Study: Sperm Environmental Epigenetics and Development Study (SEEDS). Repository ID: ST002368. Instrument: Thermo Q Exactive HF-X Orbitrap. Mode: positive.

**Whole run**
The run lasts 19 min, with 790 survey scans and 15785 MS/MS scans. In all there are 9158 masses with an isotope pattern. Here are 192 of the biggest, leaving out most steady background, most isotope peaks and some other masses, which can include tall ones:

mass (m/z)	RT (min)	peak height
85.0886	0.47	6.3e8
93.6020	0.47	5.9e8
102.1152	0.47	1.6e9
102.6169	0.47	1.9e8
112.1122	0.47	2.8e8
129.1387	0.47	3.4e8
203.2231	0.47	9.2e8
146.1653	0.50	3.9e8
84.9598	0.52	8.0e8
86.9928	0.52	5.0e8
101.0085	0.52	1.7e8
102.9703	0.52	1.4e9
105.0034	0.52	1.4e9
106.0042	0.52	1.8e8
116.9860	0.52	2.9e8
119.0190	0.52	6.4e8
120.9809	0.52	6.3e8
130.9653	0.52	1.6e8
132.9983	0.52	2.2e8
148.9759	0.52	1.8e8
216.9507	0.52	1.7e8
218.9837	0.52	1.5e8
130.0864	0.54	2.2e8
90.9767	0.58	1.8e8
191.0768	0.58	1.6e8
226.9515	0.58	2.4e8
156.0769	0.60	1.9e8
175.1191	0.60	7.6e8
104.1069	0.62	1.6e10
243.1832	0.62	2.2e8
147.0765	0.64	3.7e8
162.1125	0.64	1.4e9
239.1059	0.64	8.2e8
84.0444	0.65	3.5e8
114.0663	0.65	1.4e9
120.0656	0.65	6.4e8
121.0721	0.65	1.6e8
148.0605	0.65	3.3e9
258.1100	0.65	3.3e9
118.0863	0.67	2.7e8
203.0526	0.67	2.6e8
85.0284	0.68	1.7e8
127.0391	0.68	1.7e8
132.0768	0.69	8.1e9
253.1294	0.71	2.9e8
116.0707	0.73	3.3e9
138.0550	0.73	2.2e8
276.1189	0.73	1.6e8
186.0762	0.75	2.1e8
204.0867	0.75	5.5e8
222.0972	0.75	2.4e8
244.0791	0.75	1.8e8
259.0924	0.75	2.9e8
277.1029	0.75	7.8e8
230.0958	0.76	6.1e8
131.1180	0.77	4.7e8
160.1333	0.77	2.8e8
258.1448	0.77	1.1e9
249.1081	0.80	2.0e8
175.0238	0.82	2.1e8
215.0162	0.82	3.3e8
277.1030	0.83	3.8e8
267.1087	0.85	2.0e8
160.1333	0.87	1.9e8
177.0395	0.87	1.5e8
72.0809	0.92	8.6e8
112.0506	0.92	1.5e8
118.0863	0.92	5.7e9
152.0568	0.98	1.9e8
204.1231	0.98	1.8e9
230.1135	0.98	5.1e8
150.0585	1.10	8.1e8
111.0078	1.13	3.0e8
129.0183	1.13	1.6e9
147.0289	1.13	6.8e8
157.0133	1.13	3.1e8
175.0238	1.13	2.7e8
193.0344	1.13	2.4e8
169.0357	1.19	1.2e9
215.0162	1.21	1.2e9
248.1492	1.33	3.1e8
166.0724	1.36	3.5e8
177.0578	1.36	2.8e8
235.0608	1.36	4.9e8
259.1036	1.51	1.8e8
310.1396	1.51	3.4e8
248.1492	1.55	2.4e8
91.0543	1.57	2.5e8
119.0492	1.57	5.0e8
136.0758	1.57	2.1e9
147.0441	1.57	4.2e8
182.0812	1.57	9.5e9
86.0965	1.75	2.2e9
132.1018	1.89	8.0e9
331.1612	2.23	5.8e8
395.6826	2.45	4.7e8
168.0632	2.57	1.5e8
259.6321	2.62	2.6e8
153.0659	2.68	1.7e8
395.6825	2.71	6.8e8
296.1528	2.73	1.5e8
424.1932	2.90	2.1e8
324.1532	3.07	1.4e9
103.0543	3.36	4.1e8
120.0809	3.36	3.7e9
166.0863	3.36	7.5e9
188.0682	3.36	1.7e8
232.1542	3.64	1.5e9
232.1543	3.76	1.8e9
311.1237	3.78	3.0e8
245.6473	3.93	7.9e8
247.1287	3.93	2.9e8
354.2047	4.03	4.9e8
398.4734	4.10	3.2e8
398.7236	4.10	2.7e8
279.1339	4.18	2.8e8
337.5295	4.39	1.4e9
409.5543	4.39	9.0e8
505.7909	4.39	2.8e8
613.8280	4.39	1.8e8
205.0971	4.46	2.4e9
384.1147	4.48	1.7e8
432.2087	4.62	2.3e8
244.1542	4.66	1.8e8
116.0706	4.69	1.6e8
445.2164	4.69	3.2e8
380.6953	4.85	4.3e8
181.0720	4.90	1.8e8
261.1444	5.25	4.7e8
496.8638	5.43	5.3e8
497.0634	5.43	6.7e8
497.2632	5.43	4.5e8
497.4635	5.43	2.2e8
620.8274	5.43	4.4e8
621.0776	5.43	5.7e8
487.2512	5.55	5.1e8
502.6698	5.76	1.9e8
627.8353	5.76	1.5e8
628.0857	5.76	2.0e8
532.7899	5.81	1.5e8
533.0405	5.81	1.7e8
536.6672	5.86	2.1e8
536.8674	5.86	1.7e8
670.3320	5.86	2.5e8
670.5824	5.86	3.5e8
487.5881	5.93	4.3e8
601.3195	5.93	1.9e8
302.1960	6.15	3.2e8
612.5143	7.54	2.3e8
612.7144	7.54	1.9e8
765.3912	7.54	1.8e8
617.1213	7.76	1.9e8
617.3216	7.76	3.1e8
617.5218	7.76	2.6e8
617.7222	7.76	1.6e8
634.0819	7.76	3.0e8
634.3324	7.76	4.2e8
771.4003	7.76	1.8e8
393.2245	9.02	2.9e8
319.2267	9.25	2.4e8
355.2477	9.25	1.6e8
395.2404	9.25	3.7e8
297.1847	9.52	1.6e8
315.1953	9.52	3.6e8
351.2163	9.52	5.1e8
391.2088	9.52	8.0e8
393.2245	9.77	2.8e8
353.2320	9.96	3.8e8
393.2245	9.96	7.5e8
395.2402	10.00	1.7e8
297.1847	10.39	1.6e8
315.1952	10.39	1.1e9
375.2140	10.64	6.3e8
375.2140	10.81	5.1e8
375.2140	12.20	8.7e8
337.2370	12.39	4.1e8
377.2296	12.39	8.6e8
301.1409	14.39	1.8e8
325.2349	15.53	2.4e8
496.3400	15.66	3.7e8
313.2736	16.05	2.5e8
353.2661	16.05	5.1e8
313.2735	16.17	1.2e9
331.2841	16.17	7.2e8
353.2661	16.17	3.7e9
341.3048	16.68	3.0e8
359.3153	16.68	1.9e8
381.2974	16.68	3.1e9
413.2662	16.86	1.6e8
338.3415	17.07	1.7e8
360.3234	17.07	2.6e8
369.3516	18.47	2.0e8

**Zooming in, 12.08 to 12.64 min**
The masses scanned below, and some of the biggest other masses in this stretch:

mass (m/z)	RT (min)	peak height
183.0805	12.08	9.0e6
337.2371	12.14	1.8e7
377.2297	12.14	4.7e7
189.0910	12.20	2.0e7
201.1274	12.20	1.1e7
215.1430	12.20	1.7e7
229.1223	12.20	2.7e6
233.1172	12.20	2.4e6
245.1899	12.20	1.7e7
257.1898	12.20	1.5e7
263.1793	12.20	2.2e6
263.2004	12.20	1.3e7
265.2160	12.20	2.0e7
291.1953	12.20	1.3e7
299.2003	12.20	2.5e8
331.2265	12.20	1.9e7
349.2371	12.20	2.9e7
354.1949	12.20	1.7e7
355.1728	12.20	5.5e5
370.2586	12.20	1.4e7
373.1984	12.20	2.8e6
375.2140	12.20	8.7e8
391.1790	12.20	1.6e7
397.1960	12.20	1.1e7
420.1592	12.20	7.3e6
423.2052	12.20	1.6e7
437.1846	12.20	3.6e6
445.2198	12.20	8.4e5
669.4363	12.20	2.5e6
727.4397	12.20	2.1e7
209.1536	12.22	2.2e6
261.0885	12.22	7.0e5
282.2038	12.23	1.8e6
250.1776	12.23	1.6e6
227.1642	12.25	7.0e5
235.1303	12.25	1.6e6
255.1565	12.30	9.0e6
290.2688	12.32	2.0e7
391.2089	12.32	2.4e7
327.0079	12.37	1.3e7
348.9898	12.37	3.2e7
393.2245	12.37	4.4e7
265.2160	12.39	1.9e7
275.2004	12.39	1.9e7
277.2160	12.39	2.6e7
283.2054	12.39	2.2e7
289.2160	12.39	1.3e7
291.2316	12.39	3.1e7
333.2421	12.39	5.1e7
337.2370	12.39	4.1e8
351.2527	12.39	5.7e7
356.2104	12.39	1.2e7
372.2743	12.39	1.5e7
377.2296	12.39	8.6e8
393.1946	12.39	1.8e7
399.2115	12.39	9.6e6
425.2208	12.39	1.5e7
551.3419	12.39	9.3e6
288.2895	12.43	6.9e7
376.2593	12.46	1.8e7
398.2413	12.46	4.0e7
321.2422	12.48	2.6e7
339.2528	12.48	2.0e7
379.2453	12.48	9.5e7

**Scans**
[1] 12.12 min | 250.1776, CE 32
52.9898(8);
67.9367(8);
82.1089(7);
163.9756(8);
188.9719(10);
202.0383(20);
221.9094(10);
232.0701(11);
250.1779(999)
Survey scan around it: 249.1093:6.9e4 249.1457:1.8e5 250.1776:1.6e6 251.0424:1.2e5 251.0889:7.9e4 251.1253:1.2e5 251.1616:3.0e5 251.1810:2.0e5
Ion formula C13H25NNaO2+; adduct and structure open. This ion alone may not settle the call.

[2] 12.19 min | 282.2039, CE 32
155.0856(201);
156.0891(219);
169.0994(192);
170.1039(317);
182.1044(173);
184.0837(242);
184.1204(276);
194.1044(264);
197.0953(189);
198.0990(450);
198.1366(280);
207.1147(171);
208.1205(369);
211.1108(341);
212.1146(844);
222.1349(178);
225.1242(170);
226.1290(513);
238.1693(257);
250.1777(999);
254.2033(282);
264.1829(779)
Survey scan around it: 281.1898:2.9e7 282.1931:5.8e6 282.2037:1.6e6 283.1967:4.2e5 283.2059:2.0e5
Losses from the precursor: CH4O to 250.1777. By mass alone: 170.1039 C6H12N5O+. The spectrum may be mixed.

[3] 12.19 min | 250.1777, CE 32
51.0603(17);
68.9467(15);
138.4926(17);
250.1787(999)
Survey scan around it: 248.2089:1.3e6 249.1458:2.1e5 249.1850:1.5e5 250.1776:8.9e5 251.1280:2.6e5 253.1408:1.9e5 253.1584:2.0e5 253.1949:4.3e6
Ion formula C13H25NNaO2+; adduct and structure open. This ion alone may not settle the call.

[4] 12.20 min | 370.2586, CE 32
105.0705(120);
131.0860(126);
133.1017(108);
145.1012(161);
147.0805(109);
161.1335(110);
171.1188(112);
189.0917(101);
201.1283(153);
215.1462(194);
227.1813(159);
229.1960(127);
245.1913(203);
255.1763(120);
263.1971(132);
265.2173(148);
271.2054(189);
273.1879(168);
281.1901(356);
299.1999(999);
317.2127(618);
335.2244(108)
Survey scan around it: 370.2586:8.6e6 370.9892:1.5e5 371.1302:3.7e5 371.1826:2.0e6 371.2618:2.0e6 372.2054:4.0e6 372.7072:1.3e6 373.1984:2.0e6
[M+NH4]+ of C20H32O5; probably Prostaglandin E2, CCCCCC(O)C=CC1C(O)CC(=O)C1CC=CCCCC(=O)O or a near isomer. Estimated probability 0.83. Likely class: Fatty Acyls.
Peaks: 299.1999: C20H27O2+; 281.1901: C20H25O+; 271.2054: C19H27O+; 265.2173: C17H29O2+; 229.1960: C17H25+; 201.1283: C14H17O+; 189.0917: C12H13O2+; 161.1335: C12H17+; 147.0805: C10H11O+; 145.1012: C11H13+; 133.1017: C10H13+; 131.0860: C10H11+; 105.0705: C8H9+
Ranked candidates for C20H32O5 [M+NH4]+: 0.49 Prostaglandin E2, CCCCCC(O)C=CC1C(O)CC(=O)C1CC=CCCCC(=O)O; 0.09 CCCCCC=CCC1C(=O)CC(O)C1C=CC(O)CCCC(=O)O; 0.42 other

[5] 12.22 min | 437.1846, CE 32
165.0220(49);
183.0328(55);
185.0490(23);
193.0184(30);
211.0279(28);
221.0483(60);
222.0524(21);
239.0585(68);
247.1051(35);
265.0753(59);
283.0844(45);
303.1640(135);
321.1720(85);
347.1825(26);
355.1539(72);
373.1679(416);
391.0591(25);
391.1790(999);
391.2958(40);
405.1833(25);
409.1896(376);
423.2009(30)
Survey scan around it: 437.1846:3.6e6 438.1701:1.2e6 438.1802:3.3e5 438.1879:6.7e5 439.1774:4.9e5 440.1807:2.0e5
Losses from the precursor: CO to 409.1896, CH2O2 to 391.1790, CH2O2 + H2O to 373.1679.

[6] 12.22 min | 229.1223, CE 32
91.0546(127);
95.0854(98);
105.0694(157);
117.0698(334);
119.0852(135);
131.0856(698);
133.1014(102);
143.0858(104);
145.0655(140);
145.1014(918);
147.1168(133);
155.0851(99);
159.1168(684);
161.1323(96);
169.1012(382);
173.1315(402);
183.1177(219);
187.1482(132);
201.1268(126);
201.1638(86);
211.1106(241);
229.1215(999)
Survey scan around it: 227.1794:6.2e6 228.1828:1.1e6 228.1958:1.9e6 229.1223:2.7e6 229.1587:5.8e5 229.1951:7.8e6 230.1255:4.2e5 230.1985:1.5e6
Ion formula C15H17O2+; adduct and structure open. Estimated probability 1.00.
Peaks: 229.1215: precursor; 201.1268: C14H17O+; 183.1177: C14H15+; 169.1012: C13H13+; 159.1168: C12H15+; 155.0851: C12H11+; 147.1168: C11H15+; 145.1014: C11H13+; 145.0655: C10H9O+; 143.0858: C11H11+; 133.1014: C10H13+; 131.0856: C10H11+; 119.0852: C9H11+; 117.0698: C9H9+; 105.0694: C8H9+; 95.0854: C7H11+; 91.0546: C7H7+

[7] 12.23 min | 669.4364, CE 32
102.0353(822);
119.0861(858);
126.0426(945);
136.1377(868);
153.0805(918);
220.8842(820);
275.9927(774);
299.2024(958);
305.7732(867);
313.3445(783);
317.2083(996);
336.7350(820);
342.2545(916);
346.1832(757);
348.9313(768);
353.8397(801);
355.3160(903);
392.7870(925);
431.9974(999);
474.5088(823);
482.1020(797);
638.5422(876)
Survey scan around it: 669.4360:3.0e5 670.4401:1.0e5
Tentative composition C40H61O8+. Some main peaks are unassigned, so the spectrum may be mixed.

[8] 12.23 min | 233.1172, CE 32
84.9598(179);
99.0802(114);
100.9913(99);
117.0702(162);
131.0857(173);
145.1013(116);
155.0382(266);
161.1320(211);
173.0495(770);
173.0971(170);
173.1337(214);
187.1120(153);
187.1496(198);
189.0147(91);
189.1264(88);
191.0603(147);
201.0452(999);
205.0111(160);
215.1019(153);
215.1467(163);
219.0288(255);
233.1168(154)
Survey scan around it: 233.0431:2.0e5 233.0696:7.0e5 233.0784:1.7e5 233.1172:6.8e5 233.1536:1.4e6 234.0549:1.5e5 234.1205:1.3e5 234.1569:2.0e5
Tentative composition C14H17O3+. Some main peaks are unassigned, so the spectrum may be mixed. The spectrum may be mixed.

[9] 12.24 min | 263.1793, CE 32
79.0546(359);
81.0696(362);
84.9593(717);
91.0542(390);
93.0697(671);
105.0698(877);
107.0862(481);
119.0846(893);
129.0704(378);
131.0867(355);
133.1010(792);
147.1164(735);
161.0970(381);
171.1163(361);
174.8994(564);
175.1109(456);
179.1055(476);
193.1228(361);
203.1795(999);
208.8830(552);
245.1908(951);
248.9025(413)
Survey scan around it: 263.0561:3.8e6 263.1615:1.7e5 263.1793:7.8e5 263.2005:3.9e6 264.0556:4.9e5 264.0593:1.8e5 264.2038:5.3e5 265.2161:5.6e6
Ion formula C20H23+; adduct and structure open. This ion alone may not settle the call. The spectrum may be mixed.

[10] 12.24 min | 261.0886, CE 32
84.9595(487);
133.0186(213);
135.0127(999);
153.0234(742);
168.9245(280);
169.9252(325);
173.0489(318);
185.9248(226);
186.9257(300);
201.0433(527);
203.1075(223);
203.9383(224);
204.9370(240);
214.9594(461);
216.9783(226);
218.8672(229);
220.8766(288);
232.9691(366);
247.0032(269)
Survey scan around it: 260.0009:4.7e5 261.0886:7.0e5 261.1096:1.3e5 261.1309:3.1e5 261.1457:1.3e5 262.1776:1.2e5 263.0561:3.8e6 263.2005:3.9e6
Tentative composition C16H14NaO2+. This ion alone may not settle the call.

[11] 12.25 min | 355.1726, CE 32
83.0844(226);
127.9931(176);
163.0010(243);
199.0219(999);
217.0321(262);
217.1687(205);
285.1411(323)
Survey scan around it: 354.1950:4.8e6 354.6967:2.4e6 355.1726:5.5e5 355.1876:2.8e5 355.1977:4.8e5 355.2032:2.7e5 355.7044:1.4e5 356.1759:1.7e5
C16H28NaO7+; most likely C16H28O7 as [M+Na]+. No structure assigned. Estimated probability 0.94.
Peaks: 217.0321: C6H10NaO7+; 199.0219: C6H8NaO6+
Ranked candidates for C16H28O7 [M+Na]+: 0.42 CC1CCC(C(C)C)C(OC2OC(C(=O)O)C(O)C(O)C2O)C1; 0.58 other

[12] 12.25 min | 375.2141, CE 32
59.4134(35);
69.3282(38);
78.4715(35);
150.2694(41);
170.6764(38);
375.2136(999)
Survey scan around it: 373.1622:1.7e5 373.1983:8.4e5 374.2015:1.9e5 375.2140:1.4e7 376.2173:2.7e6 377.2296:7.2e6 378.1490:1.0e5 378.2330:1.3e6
Elutes with scan 4, and together they fit one molecule, C20H32O5, as [M+NH4]+ there and [M+Na]+ here. The ion is then C20H32NaO5+.

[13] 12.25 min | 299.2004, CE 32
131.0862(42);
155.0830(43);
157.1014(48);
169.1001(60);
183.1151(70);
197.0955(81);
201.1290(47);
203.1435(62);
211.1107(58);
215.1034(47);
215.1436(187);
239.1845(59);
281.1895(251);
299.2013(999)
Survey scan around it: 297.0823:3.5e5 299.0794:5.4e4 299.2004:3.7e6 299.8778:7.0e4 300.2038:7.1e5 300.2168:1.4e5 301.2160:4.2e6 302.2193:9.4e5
Ion formula C20H27O2+; adduct and structure open. Estimated probability 0.95.
Peaks: 299.2013: precursor; 281.1895: C20H25O+; 215.1436: C15H19O+; 203.1435: C14H19O+; 197.0955: C14H13O+; 157.1014: C12H13+; 131.0862: C10H11+

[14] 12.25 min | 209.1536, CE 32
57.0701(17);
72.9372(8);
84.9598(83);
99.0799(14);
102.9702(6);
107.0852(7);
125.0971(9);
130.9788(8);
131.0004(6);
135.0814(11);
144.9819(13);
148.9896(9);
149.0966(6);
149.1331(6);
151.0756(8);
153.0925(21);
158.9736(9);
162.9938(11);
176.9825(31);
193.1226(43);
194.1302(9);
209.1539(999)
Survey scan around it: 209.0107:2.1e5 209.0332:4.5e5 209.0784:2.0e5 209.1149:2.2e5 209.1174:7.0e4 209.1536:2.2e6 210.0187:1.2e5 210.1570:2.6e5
C13H21O2+; most likely C13H20O2 as [M+H]+. No structure assigned.

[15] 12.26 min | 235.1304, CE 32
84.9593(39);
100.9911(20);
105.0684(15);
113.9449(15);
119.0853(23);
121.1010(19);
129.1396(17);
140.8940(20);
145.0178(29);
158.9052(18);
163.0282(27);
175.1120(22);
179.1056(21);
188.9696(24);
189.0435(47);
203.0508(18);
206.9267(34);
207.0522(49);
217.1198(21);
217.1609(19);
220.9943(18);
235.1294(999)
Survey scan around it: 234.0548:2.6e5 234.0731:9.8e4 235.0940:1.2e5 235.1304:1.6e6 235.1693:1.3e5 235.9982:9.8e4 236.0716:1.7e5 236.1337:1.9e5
Ion formula C12H20NaO3+; adduct and structure open. This ion alone may not settle the call.

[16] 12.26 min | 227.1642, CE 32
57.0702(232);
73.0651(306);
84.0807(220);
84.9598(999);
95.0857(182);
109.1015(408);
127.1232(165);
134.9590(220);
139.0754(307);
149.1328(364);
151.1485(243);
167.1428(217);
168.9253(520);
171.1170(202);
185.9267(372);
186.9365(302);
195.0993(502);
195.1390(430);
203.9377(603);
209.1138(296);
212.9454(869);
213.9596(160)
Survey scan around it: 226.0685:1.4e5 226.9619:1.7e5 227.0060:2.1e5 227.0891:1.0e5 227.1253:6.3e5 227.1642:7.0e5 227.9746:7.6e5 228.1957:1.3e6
Losses from the precursor: CH4O to 195.1390. By mass alone: 151.1485 C11H19+, 149.1328 C11H17+, 109.1015 C8H13+, 95.0857 C7H11+, 73.0651 C4H9O+, 57.0702 C4H9+. The spectrum may be mixed.

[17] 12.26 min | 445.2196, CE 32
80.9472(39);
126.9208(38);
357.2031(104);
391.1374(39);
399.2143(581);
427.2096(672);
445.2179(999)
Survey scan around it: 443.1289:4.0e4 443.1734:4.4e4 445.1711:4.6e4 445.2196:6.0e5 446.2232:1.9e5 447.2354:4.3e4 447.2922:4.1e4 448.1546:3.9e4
Tentative composition C23H34NaO7+. Estimated probability 0.83.
Peaks: 445.2179: precursor; 427.2096: C23H32NaO6+; 399.2143: C22H32NaO5+; 357.2031: C20H30NaO4+

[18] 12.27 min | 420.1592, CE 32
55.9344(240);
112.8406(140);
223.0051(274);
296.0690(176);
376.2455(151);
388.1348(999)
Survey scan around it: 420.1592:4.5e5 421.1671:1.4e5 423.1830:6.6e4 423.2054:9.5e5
Reads as iron adduct ion (FeC18H35NO4Cl+). This scan alone may not settle the call. Estimated probability 0.79.

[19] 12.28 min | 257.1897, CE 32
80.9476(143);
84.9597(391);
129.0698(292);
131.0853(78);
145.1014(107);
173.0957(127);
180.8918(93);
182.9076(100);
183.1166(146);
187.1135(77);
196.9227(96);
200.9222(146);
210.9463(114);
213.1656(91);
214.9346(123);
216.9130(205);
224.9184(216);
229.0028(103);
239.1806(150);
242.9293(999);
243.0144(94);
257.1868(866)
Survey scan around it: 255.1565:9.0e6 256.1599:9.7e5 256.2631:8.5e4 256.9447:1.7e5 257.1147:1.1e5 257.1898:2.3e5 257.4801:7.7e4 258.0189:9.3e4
By mass alone: 145.1014 C11H13+, 131.0853 C10H11+, 129.0698 C10H9+. The spectrum may be mixed.

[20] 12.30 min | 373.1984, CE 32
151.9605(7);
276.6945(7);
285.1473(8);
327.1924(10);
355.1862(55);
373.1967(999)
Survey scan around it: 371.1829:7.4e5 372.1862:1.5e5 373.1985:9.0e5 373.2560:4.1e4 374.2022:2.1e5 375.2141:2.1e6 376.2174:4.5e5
C20H30NaO5+; most likely C20H30O5 as [M+Na]+. No structure assigned.

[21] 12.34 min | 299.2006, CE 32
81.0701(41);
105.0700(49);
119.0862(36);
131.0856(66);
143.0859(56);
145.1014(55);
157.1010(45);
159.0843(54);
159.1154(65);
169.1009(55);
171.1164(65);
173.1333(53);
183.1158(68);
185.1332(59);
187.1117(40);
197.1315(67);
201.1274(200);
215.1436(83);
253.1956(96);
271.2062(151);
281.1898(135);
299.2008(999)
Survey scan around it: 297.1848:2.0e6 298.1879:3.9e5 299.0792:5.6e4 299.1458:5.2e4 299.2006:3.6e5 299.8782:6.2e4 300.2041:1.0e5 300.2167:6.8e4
Ion formula C20H27O2+; adduct and structure open. Estimated probability 1.00.
Peaks: 299.2008: precursor; 281.1898: C20H25O+; 271.2062: C19H27O+; 253.1956: C19H25+; 215.1436: C15H19O+; 201.1274: C14H17O+; 187.1117: C13H15O+; 185.1332: C14H17+; 173.1333: C13H17+; 171.1164: C13H15+; 169.1009: C13H13+; 157.1010: C12H13+; 145.1014: C11H13+; 143.0859: C11H11+; 131.0856: C10H11+; 119.0862: C9H11+; 105.0700: C8H9+; 81.0701: C6H9+

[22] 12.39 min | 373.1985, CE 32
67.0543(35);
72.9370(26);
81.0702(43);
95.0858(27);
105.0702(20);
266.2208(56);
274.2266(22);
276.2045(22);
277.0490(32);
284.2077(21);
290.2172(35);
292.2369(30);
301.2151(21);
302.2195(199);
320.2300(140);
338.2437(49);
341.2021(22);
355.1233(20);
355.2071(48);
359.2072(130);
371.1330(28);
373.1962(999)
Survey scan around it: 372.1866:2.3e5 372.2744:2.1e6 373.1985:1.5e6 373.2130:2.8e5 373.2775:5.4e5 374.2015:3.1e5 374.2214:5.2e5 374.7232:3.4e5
By mass alone: 105.0702 C8H9+, 95.0858 C7H11+, 81.0702 C6H9+, 67.0543 C5H7+.

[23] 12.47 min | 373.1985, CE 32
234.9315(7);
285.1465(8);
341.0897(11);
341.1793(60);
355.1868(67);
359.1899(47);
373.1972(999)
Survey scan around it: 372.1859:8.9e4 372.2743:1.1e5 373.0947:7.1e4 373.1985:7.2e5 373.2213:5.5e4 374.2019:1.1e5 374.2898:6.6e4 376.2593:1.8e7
Ion formula C20H30NaO5+; adduct and structure open. This scan alone may not settle the call.

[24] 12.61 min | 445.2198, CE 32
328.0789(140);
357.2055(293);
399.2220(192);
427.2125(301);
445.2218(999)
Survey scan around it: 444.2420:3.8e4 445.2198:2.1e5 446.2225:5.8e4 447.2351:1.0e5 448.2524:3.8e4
Tentative composition C23H34NaO7+.

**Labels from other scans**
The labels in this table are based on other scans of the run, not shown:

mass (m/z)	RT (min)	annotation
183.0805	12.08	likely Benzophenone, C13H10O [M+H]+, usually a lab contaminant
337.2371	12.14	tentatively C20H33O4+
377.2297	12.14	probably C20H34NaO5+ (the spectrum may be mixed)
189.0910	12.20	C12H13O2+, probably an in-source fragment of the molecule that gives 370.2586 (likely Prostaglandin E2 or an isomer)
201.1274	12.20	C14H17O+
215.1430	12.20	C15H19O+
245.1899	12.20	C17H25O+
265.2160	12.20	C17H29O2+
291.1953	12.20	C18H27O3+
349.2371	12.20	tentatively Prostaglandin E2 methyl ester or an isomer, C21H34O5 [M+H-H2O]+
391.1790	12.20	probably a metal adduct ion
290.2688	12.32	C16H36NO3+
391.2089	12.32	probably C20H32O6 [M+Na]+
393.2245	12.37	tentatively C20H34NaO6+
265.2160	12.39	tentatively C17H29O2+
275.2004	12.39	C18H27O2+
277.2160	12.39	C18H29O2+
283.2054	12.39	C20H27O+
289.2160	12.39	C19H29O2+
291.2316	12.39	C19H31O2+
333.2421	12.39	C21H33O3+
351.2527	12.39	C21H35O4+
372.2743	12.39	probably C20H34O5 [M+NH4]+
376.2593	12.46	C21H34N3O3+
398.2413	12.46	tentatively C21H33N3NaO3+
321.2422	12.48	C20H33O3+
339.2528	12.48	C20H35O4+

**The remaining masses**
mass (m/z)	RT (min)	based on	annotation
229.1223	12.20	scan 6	C15H17O2+
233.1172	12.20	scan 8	tentatively C14H17O3+ (the spectrum may be mixed)
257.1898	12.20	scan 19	unknown
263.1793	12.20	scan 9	probably C20H23+ (the spectrum may be mixed)
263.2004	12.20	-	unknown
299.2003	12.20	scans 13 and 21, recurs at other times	C20H27O2+ (perhaps background, or a peak's tail)
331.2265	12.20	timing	probably [M+H-2H2O]+ of the molecule that gives 349.2371 (tentatively Prostaglandin E2 methyl ester or an isomer)
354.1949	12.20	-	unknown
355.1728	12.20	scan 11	probably C16H28O7 [M+Na]+
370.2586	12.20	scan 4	likely Prostaglandin E2 or an isomer, C20H32O5 [M+NH4]+
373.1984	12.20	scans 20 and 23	probably C20H30O5 [M+Na]+
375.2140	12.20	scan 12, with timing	probably [M+Na]+ of the molecule that gives 370.2586 (likely Prostaglandin E2 or an isomer)
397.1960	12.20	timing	probably [M+2Na-H]+ of the molecule that gives 370.2586 (likely Prostaglandin E2 or an isomer)
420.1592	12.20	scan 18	probably an iron adduct ion
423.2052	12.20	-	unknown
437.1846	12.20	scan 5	unknown
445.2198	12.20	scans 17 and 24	tentatively C23H34NaO7+
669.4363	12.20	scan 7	tentatively C40H61O8+ (the spectrum may be mixed)
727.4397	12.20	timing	probably [2M+Na]+ of the molecule that gives 370.2586 (likely Prostaglandin E2 or an isomer)
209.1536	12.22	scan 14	probably C13H20O2 [M+H]+
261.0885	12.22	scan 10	tentatively C16H14NaO2+
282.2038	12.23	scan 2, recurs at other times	unknown (perhaps background, or a peak's tail)
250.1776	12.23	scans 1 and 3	probably C13H25NNaO2+
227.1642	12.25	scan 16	unknown
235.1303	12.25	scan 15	probably C12H20NaO3+
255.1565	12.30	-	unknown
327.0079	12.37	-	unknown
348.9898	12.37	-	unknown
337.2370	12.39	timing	probably [M+H-H2O]+ of the molecule that gives 372.2743 (C20H34O5)
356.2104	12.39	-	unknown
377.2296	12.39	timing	probably [M+Na]+ of the molecule that gives 372.2743 (C20H34O5)
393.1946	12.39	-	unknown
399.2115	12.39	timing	probably [M+2Na-H]+ of the molecule that gives 372.2743 (C20H34O5)
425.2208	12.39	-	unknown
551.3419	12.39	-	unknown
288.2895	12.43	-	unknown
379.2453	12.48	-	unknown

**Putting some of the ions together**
- At 12.20 min, 5 masses probably come from one molecule, likely Prostaglandin E2 or an isomer (C20H32O5): 370.2586 [M+NH4]+, 375.2140 [M+Na]+, 397.1960 [M+2Na-H]+, 727.4397 [2M+Na]+ and 189.0910 fragment.
- At 12.20 min, 2 masses probably come from one molecule, tentatively Prostaglandin E2 methyl ester or an isomer (C21H34O5): 349.2371 [M+H-H2O]+ and 331.2265 [M+H-2H2O]+.
- At 12.39 min, 4 masses probably come from one molecule, C20H34O5: 372.2743 [M+NH4]+, 377.2296 [M+Na]+, 337.2370 [M+H-H2O]+ and 399.2115 [M+2Na-H]+.